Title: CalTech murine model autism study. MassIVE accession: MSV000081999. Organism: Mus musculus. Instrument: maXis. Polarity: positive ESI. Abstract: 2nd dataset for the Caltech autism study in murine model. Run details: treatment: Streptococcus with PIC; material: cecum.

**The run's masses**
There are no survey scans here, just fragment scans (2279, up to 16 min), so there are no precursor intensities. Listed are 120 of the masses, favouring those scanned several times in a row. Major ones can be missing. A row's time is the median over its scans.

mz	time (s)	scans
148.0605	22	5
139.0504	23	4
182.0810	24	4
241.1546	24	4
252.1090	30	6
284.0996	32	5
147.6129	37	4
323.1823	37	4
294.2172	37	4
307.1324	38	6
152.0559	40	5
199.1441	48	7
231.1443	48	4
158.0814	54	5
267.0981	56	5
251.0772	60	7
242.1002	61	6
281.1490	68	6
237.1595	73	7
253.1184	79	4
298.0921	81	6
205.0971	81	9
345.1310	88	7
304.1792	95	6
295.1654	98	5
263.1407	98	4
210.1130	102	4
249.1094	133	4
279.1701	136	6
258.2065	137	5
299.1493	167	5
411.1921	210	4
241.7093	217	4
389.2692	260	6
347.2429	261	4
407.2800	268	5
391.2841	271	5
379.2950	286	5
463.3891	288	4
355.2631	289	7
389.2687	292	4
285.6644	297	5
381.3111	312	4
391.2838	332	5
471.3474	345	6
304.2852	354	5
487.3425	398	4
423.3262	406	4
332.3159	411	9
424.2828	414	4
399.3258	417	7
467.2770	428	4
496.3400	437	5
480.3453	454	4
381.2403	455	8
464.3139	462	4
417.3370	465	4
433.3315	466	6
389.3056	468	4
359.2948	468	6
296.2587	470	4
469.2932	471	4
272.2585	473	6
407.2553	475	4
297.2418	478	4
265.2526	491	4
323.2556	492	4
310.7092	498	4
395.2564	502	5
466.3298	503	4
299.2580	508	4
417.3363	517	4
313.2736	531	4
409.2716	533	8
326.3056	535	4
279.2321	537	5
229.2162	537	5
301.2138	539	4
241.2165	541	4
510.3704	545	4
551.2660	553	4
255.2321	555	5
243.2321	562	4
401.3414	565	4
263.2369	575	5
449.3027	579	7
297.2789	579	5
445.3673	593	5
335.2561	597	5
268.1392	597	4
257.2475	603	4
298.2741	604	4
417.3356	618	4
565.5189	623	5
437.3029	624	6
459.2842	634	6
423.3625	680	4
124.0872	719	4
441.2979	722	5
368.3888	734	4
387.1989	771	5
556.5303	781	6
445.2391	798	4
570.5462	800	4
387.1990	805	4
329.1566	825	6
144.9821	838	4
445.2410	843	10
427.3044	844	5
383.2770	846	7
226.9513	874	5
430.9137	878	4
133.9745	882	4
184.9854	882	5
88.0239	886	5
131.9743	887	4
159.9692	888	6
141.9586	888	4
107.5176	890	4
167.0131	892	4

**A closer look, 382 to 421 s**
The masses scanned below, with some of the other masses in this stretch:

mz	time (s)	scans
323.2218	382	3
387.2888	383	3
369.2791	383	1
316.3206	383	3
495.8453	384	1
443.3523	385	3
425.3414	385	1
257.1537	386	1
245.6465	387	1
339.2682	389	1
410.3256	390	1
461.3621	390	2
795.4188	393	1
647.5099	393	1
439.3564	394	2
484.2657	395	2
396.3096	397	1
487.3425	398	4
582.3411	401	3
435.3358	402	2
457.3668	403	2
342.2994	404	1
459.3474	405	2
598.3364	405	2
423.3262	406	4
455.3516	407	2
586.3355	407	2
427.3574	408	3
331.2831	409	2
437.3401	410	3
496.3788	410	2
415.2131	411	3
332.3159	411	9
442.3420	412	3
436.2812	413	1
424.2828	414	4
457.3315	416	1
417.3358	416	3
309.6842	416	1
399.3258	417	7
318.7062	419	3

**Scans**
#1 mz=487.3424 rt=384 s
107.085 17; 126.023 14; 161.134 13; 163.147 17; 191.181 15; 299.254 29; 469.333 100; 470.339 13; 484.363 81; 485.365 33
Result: Best ion formula, uncertain: C30H47O5+.

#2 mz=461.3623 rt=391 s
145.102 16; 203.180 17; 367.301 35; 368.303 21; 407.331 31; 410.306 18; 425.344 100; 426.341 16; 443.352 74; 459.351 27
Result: Composition C29H49O4+; not identified further. Estimated probability 1.00.
Peaks: m/z 145.102 C11H13+; m/z 203.180 C15H23+; m/z 367.301 C26H39O+; m/z 407.331 C29H43O+; m/z 425.344 C29H45O2+; m/z 443.352 C29H47O3+

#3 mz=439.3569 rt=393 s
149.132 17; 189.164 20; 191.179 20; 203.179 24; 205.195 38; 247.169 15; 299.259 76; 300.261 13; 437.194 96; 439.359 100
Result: Composition C30H47O2+; not identified further. This scan alone may not settle the call.

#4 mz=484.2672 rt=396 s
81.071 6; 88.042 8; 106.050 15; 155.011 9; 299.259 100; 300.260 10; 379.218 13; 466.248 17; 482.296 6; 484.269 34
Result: A weak lead: LPS 15:0, C21H42NO9P, [M+H]+. Estimated probability 0.50.
Peaks: m/z 81.071 C6H9+; m/z 106.050 C3H8NO3+; m/z 155.011 C3H8O5P+; m/z 299.259 C18H35O3+; m/z 484.269 C21H43NO9P+ (precursor)

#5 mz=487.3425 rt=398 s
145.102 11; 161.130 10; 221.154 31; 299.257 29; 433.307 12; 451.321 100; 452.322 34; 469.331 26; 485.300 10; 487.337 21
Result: C30H47O5+; most likely C30H46O5 as [M+H]+. No structure assigned. Estimated probability 0.79.
Peaks: m/z 145.102 C11H13+; m/z 221.154 C14H21O2+; m/z 299.257 C18H35O3+; m/z 433.307 C30H41O2+; m/z 451.321 C30H43O3+; m/z 469.331 C30H45O4+; m/z 487.337 C30H47O5+ (precursor)

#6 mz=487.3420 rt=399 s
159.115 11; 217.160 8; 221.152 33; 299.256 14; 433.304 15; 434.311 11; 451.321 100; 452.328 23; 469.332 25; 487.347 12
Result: Composition C30H47O5+; not identified further. Estimated probability 1.00.
Peaks: m/z 217.160 C15H21O+; m/z 299.256 C18H35O3+; m/z 451.321 C30H43O3+; m/z 469.332 C30H45O4+; m/z 487.347 C30H47O5+ (precursor)

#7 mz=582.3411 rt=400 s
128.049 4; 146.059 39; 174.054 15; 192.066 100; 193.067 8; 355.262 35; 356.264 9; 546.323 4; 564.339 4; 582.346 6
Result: C34H48NO7+; most likely C34H47NO7 as [M+H]+. No structure assigned. This scan alone may not settle the call. Estimated probability 0.91.
Peaks: m/z 146.059 C9H8NO+; m/z 174.054 C10H8NO2+; m/z 192.066 C10H10NO3+; m/z 355.262 C24H35O2+; m/z 582.346 C34H48NO7+ (precursor)
Structure candidates for C34H47NO7 [M+H]+, most likely first: CC(CCC(=O)O)C1CCC2C3C(O)CC4CC(OC(=O)CC5C(=O)Nc6ccccc65)CCC4(C)C3CC(O)C12C (in silico), p=0.15; something else, p=0.85

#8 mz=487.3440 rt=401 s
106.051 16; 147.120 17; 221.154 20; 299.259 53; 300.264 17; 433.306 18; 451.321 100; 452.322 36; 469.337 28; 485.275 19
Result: Composition C30H47O5+; not identified further. This scan alone may not settle the call.

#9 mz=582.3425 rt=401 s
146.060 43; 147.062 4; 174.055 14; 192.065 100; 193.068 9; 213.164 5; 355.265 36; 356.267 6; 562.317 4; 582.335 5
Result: C34H48NO7+; most likely C34H47NO7 as [M+H]+. No structure assigned. This scan alone may not settle the call. Estimated probability 0.86.
Peaks: m/z 146.060 C9H8NO+; m/z 174.055 C10H8NO2+; m/z 192.065 C10H10NO3+; m/z 213.164 C16H21+; m/z 355.265 C24H35O2+
Structure candidates for C34H47NO7 [M+H]+, most likely first: CC(CCC(=O)O)C1CCC2C3C(O)CC4CC(OC(=O)CC5C(=O)Nc6ccccc65)CCC4(C)C3CC(O)C12C (in silico), p=0.18; something else, p=0.82

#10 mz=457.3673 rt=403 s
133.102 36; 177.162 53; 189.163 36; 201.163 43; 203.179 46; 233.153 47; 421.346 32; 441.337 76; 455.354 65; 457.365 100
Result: Composition C30H49O3+; not identified further. This scan alone may not settle the call. Estimated probability 0.97.
Peaks: m/z 133.102 C10H13+; m/z 177.162 C13H21+; m/z 189.163 C14H21+; m/z 201.163 C15H21+; m/z 203.179 C15H23+; m/z 233.153 C15H21O2+; m/z 421.346 C30H45O+; m/z 441.337 C29H45O3+; m/z 457.365 C30H49O3+ (precursor)

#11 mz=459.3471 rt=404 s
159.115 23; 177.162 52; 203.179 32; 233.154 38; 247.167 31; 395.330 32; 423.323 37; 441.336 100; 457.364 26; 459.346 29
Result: C29H47O4+; most likely C29H46O4 as [M+H]+. No structure assigned. Estimated probability 0.81. Likely class: Prenol lipids.
Peaks: m/z 177.162 C13H21+; m/z 203.179 C15H23+; m/z 233.154 C15H21O2+; m/z 395.330 C28H43O+; m/z 423.323 C29H43O2+; m/z 441.336 C29H45O3+; m/z 459.346 C29H47O4+ (precursor)

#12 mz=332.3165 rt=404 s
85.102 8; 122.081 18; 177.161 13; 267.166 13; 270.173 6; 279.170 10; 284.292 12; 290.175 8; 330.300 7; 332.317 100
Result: Best ion formula, uncertain: C19H42NO3+. This scan alone may not settle the call.

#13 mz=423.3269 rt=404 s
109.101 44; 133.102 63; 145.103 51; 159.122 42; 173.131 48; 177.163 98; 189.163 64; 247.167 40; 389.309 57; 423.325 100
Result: Elutes with scan 11, and together they fit one molecule, C29H46O4, as [M+H]+ there and [M+H-2H2O]+ here. That would make the ion C29H43O2+.

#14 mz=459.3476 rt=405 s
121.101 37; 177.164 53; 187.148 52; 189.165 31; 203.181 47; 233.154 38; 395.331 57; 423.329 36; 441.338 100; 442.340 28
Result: C29H47O4+; most likely C29H46O4 as [M+H]+. No structure assigned. Estimated probability 0.81.
Peaks: m/z 121.101 C9H13+; m/z 177.164 C13H21+; m/z 187.148 C14H19+; m/z 189.165 C14H21+; m/z 203.181 C15H23+; m/z 233.154 C15H21O2+; m/z 395.331 C28H43O+; m/z 423.329 C29H43O2+; m/z 441.338 C29H45O3+

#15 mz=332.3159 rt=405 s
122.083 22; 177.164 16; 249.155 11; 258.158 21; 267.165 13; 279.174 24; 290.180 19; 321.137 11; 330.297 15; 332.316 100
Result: Best ion formula, uncertain: C19H42NO3+. This scan alone may not settle the call.

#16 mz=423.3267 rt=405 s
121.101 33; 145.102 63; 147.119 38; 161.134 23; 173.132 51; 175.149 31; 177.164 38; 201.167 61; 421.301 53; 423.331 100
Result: Appears at about the same time as scan 11, and the two masses fit one molecule, C29H46O4, as [M+H]+ there and [M+H-2H2O]+ here. Going by this scan only: By mass alone: 173.132 C13H17+, 161.134 C12H17+, 145.102 C11H13+, 121.101 C9H13+. Formula: undetermined. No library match.

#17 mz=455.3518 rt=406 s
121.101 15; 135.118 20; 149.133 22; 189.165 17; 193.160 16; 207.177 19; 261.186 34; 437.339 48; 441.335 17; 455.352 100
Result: Composition C30H47O3+; not identified further. Estimated probability 1.00. Likely class: Prenol lipids.
Peaks: m/z 121.101 C9H13+; m/z 135.118 C10H15+; m/z 149.133 C11H17+; m/z 189.165 C14H21+; m/z 193.160 C13H21O+; m/z 261.186 C17H25O2+; m/z 437.339 C30H45O2+; m/z 441.335 C29H45O3+; m/z 455.352 C30H47O3+ (precursor)

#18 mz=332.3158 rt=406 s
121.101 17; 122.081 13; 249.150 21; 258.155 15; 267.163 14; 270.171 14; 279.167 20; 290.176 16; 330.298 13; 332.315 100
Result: Best ion formula, uncertain: C19H42NO3+. This scan alone may not settle the call.

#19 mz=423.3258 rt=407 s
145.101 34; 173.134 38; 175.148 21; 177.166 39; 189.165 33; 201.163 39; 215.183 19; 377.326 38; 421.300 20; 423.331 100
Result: Comes out with scan 11, and together they fit one molecule, C29H46O4, as [M+H]+ there and [M+H-2H2O]+ here. Without that clue: By mass alone: 145.101 C11H13+. Formula: undetermined. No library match.

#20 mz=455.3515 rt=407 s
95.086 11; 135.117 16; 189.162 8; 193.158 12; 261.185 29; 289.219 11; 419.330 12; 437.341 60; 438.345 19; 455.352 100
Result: Composition C30H47O3+; not identified further. Estimated probability 1.00. Likely class: Prenol lipids.
Peaks: m/z 95.086 C7H11+; m/z 135.117 C10H15+; m/z 189.162 C14H21+; m/z 193.158 C13H21O+; m/z 261.185 C17H25O2+; m/z 289.219 C19H29O2+; m/z 419.330 C30H43O+; m/z 437.341 C30H45O2+; m/z 455.352 C30H47O3+ (precursor)

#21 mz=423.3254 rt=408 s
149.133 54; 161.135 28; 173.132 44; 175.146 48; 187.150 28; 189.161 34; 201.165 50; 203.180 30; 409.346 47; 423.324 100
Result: Appears at about the same time as scan 11, and together they fit one molecule, C29H46O4, as [M+H]+ there and [M+H-2H2O]+ here. That would make the ion C29H43O2+.

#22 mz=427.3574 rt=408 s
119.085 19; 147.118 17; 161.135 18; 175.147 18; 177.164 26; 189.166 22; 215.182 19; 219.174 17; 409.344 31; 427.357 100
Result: Composition C29H47O2+; not identified further. Estimated probability 1.00.
Peaks: m/z 119.085 C9H11+; m/z 177.164 C13H21+; m/z 219.174 C15H23O+; m/z 409.344 C29H45O+; m/z 427.357 C29H47O2+ (precursor)

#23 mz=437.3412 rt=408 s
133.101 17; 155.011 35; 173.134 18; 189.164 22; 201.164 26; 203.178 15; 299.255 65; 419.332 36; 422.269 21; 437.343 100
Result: Composition C30H45O2+; not identified further.

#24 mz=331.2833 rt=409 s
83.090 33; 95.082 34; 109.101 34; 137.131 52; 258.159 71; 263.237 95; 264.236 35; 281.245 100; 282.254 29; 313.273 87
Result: Composition C19H39O4+; not identified further. Much of the strong signal is not assigned to this ion.

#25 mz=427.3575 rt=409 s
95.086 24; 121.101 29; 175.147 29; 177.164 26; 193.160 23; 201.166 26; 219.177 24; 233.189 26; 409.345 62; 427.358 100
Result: Composition C29H47O2+; not identified further. Estimated probability 0.99.
Peaks: m/z 95.086 C7H11+; m/z 121.101 C9H13+; m/z 175.147 C13H19+; m/z 177.164 C13H21+; m/z 193.160 C13H21O+; m/z 233.189 C16H25O+; m/z 409.345 C29H45O+; m/z 427.358 C29H47O2+ (precursor)
Structure candidates for C29H46O2 [M+H]+, most likely first: CC1C(=O)CCC2(C)C1CCC1(C)C2CCC2C3C4OCC3(CCC4(C)C)CCC21C, p=0.07; CC1(C)CCC23CCC4(C)C(CCC5C6(C)CCC(=O)C(C)(C)C6CCC54C)C2C1O3, p=0.05; C=C(C)C1CCC2(C=O)CCC3(C)C(CCC4C5(C)CCC(O)C(C)C5CCC43C)C12, p=0.04; CC1C(O)CCC2(C)C1CCC1(C)C2CC=C2C3CC(C)(C)CCC3(C=O)CCC21C, p=0.03; something else, p=0.81

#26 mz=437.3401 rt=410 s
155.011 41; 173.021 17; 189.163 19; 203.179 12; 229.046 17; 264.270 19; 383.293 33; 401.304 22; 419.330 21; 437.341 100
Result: Best ion formula, uncertain: C30H45O2+. This scan alone may not settle the call.

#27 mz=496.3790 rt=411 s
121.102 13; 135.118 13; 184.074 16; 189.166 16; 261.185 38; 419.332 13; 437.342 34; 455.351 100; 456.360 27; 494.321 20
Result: Best ion formula, uncertain: C32H50NO3+. This ion alone may not settle the call. Estimated probability 0.75.
Peaks: m/z 121.102 C9H13+; m/z 261.185 C17H25O2+; m/z 419.332 C30H43O+; m/z 437.342 C30H45O2+; m/z 455.351 C30H47O3+

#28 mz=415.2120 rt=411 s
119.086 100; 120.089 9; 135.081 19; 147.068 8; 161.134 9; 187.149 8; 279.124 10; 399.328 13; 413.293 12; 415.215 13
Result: C24H31O6+; most likely C24H30O6 as [M+H]+. No structure assigned. Estimated probability 0.80.
Peaks: m/z 119.086 C9H11+; m/z 135.081 C9H11O+; m/z 161.134 C12H17+; m/z 187.149 C14H19+; m/z 279.124 C15H19O5+; m/z 415.215 C24H31O6+ (precursor)

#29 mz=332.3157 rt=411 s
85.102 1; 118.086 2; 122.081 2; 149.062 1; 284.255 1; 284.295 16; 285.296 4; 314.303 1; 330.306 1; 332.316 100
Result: Best ion formula, uncertain: C19H42NO3+. This scan alone may not settle the call. Estimated probability 0.90.
Peaks: m/z 85.102 C6H13+; m/z 118.086 C5H12NO2+; m/z 122.081 C4H12NO3+; m/z 284.295 C18H38NO+; m/z 332.316 C19H42NO3+ (precursor)

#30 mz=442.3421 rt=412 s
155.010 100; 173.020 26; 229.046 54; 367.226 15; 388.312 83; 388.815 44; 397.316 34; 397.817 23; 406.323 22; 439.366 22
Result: Neutral losses: 2 H2O to 406.323, 3 H2O to 388.312. Formula: undetermined. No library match.

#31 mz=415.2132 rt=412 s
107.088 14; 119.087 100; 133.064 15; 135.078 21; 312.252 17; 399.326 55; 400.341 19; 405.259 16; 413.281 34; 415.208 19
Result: Composition C24H31O6+; not identified further. This scan alone may not settle the call. Much of the strong signal is not assigned to this ion.

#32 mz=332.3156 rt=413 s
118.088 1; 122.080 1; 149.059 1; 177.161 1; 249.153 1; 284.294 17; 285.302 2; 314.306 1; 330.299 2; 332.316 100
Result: C19H42NO3+; most likely C19H41NO3 as [M+H]+. No structure assigned. Estimated probability 0.78.
Peaks: m/z 118.088 C5H12NO2+; m/z 284.294 C18H38NO+; m/z 314.306 C19H40NO2+; m/z 332.316 C19H42NO3+ (precursor)
Structure candidates for C19H41NO3 [M+H]+, most likely first: CCCCCCCCCCCCCCC[N+]([O-])(CCO)CCO (in silico), p=0.20; something else, p=0.80

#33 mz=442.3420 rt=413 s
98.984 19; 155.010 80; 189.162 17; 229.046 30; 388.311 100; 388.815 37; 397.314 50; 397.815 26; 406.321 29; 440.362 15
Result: Neutral losses: 2 H2O to 406.321, 3 H2O to 388.311. Formula: undetermined. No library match.

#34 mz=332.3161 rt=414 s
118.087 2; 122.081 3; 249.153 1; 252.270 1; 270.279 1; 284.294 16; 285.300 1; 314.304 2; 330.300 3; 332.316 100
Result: C19H42NO3+; most likely C19H41NO3 as [M+H]+. No structure assigned. Estimated probability 0.79.
Peaks: m/z 118.087 C5H12NO2+; m/z 122.081 C4H12NO3+; m/z 270.279 C17H36NO+; m/z 284.294 C18H38NO+; m/z 314.304 C19H40NO2+; m/z 332.316 C19H42NO3+ (precursor)
Structure candidates for C19H41NO3 [M+H]+, most likely first: CCCCCCCCCCCCCCC[N+]([O-])(CCO)CCO (in silico), p=0.20; something else, p=0.80

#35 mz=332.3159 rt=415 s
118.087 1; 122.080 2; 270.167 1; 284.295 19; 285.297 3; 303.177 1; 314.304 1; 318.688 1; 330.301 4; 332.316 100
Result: C19H42NO3+; most likely C19H41NO3 as [M+H]+. No structure assigned. Estimated probability 0.78.
Peaks: m/z 118.087 C5H12NO2+; m/z 122.080 C4H12NO3+; m/z 284.295 C18H38NO+; m/z 314.304 C19H40NO2+; m/z 332.316 C19H42NO3+ (precursor)
Structure candidates for C19H41NO3 [M+H]+, most likely first: CCCCCCCCCCCCCCC[N+]([O-])(CCO)CCO (in silico), p=0.20; something else, p=0.80

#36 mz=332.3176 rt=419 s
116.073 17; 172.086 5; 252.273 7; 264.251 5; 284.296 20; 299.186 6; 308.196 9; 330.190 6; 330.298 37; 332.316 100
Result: Best ion formula, uncertain: C19H42NO3+. This scan alone may not settle the call.

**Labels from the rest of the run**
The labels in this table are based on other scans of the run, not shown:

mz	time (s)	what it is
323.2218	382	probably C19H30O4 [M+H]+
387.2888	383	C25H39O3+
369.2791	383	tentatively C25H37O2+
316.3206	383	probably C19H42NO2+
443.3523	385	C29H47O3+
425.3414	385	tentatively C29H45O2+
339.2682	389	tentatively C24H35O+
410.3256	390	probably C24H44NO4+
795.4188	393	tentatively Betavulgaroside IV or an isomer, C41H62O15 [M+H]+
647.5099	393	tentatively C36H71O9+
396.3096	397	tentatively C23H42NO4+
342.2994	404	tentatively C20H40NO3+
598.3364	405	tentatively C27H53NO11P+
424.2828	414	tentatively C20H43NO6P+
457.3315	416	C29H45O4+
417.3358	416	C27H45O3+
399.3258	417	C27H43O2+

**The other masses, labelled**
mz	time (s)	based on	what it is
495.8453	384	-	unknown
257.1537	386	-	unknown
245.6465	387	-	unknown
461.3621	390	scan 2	C29H49O4+
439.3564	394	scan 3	probably C30H47O2+
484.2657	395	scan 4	tentatively LPS 15:0, C21H42NO9P [M+H]+
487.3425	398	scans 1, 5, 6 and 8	probably C30H46O5 [M+H]+
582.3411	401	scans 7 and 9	probably C34H47NO7 [M+H]+
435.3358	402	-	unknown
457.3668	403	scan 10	probably C30H49O3+
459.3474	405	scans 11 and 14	probably C29H46O4 [M+H]+
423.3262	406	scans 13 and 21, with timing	probably [M+H-2H2O]+ of the molecule that gives 459.3474 (C29H46O4)
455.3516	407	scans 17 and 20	C30H47O3+
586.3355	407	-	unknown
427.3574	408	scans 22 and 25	C29H47O2+
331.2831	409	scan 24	probably C19H39O4+ (the spectrum may be mixed)
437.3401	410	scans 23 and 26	probably C30H45O2+
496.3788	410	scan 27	tentatively C32H50NO3+
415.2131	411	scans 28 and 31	probably C24H30O6 [M+H]+
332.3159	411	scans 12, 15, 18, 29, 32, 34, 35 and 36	probably C19H41NO3 [M+H]+
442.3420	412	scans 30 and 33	unknown
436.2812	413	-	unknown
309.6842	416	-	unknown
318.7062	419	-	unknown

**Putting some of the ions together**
- At 405 s, 2 masses probably come from one molecule, C29H46O4: 459.3474 [M+H]+ and 423.3262 [M+H-2H2O]+.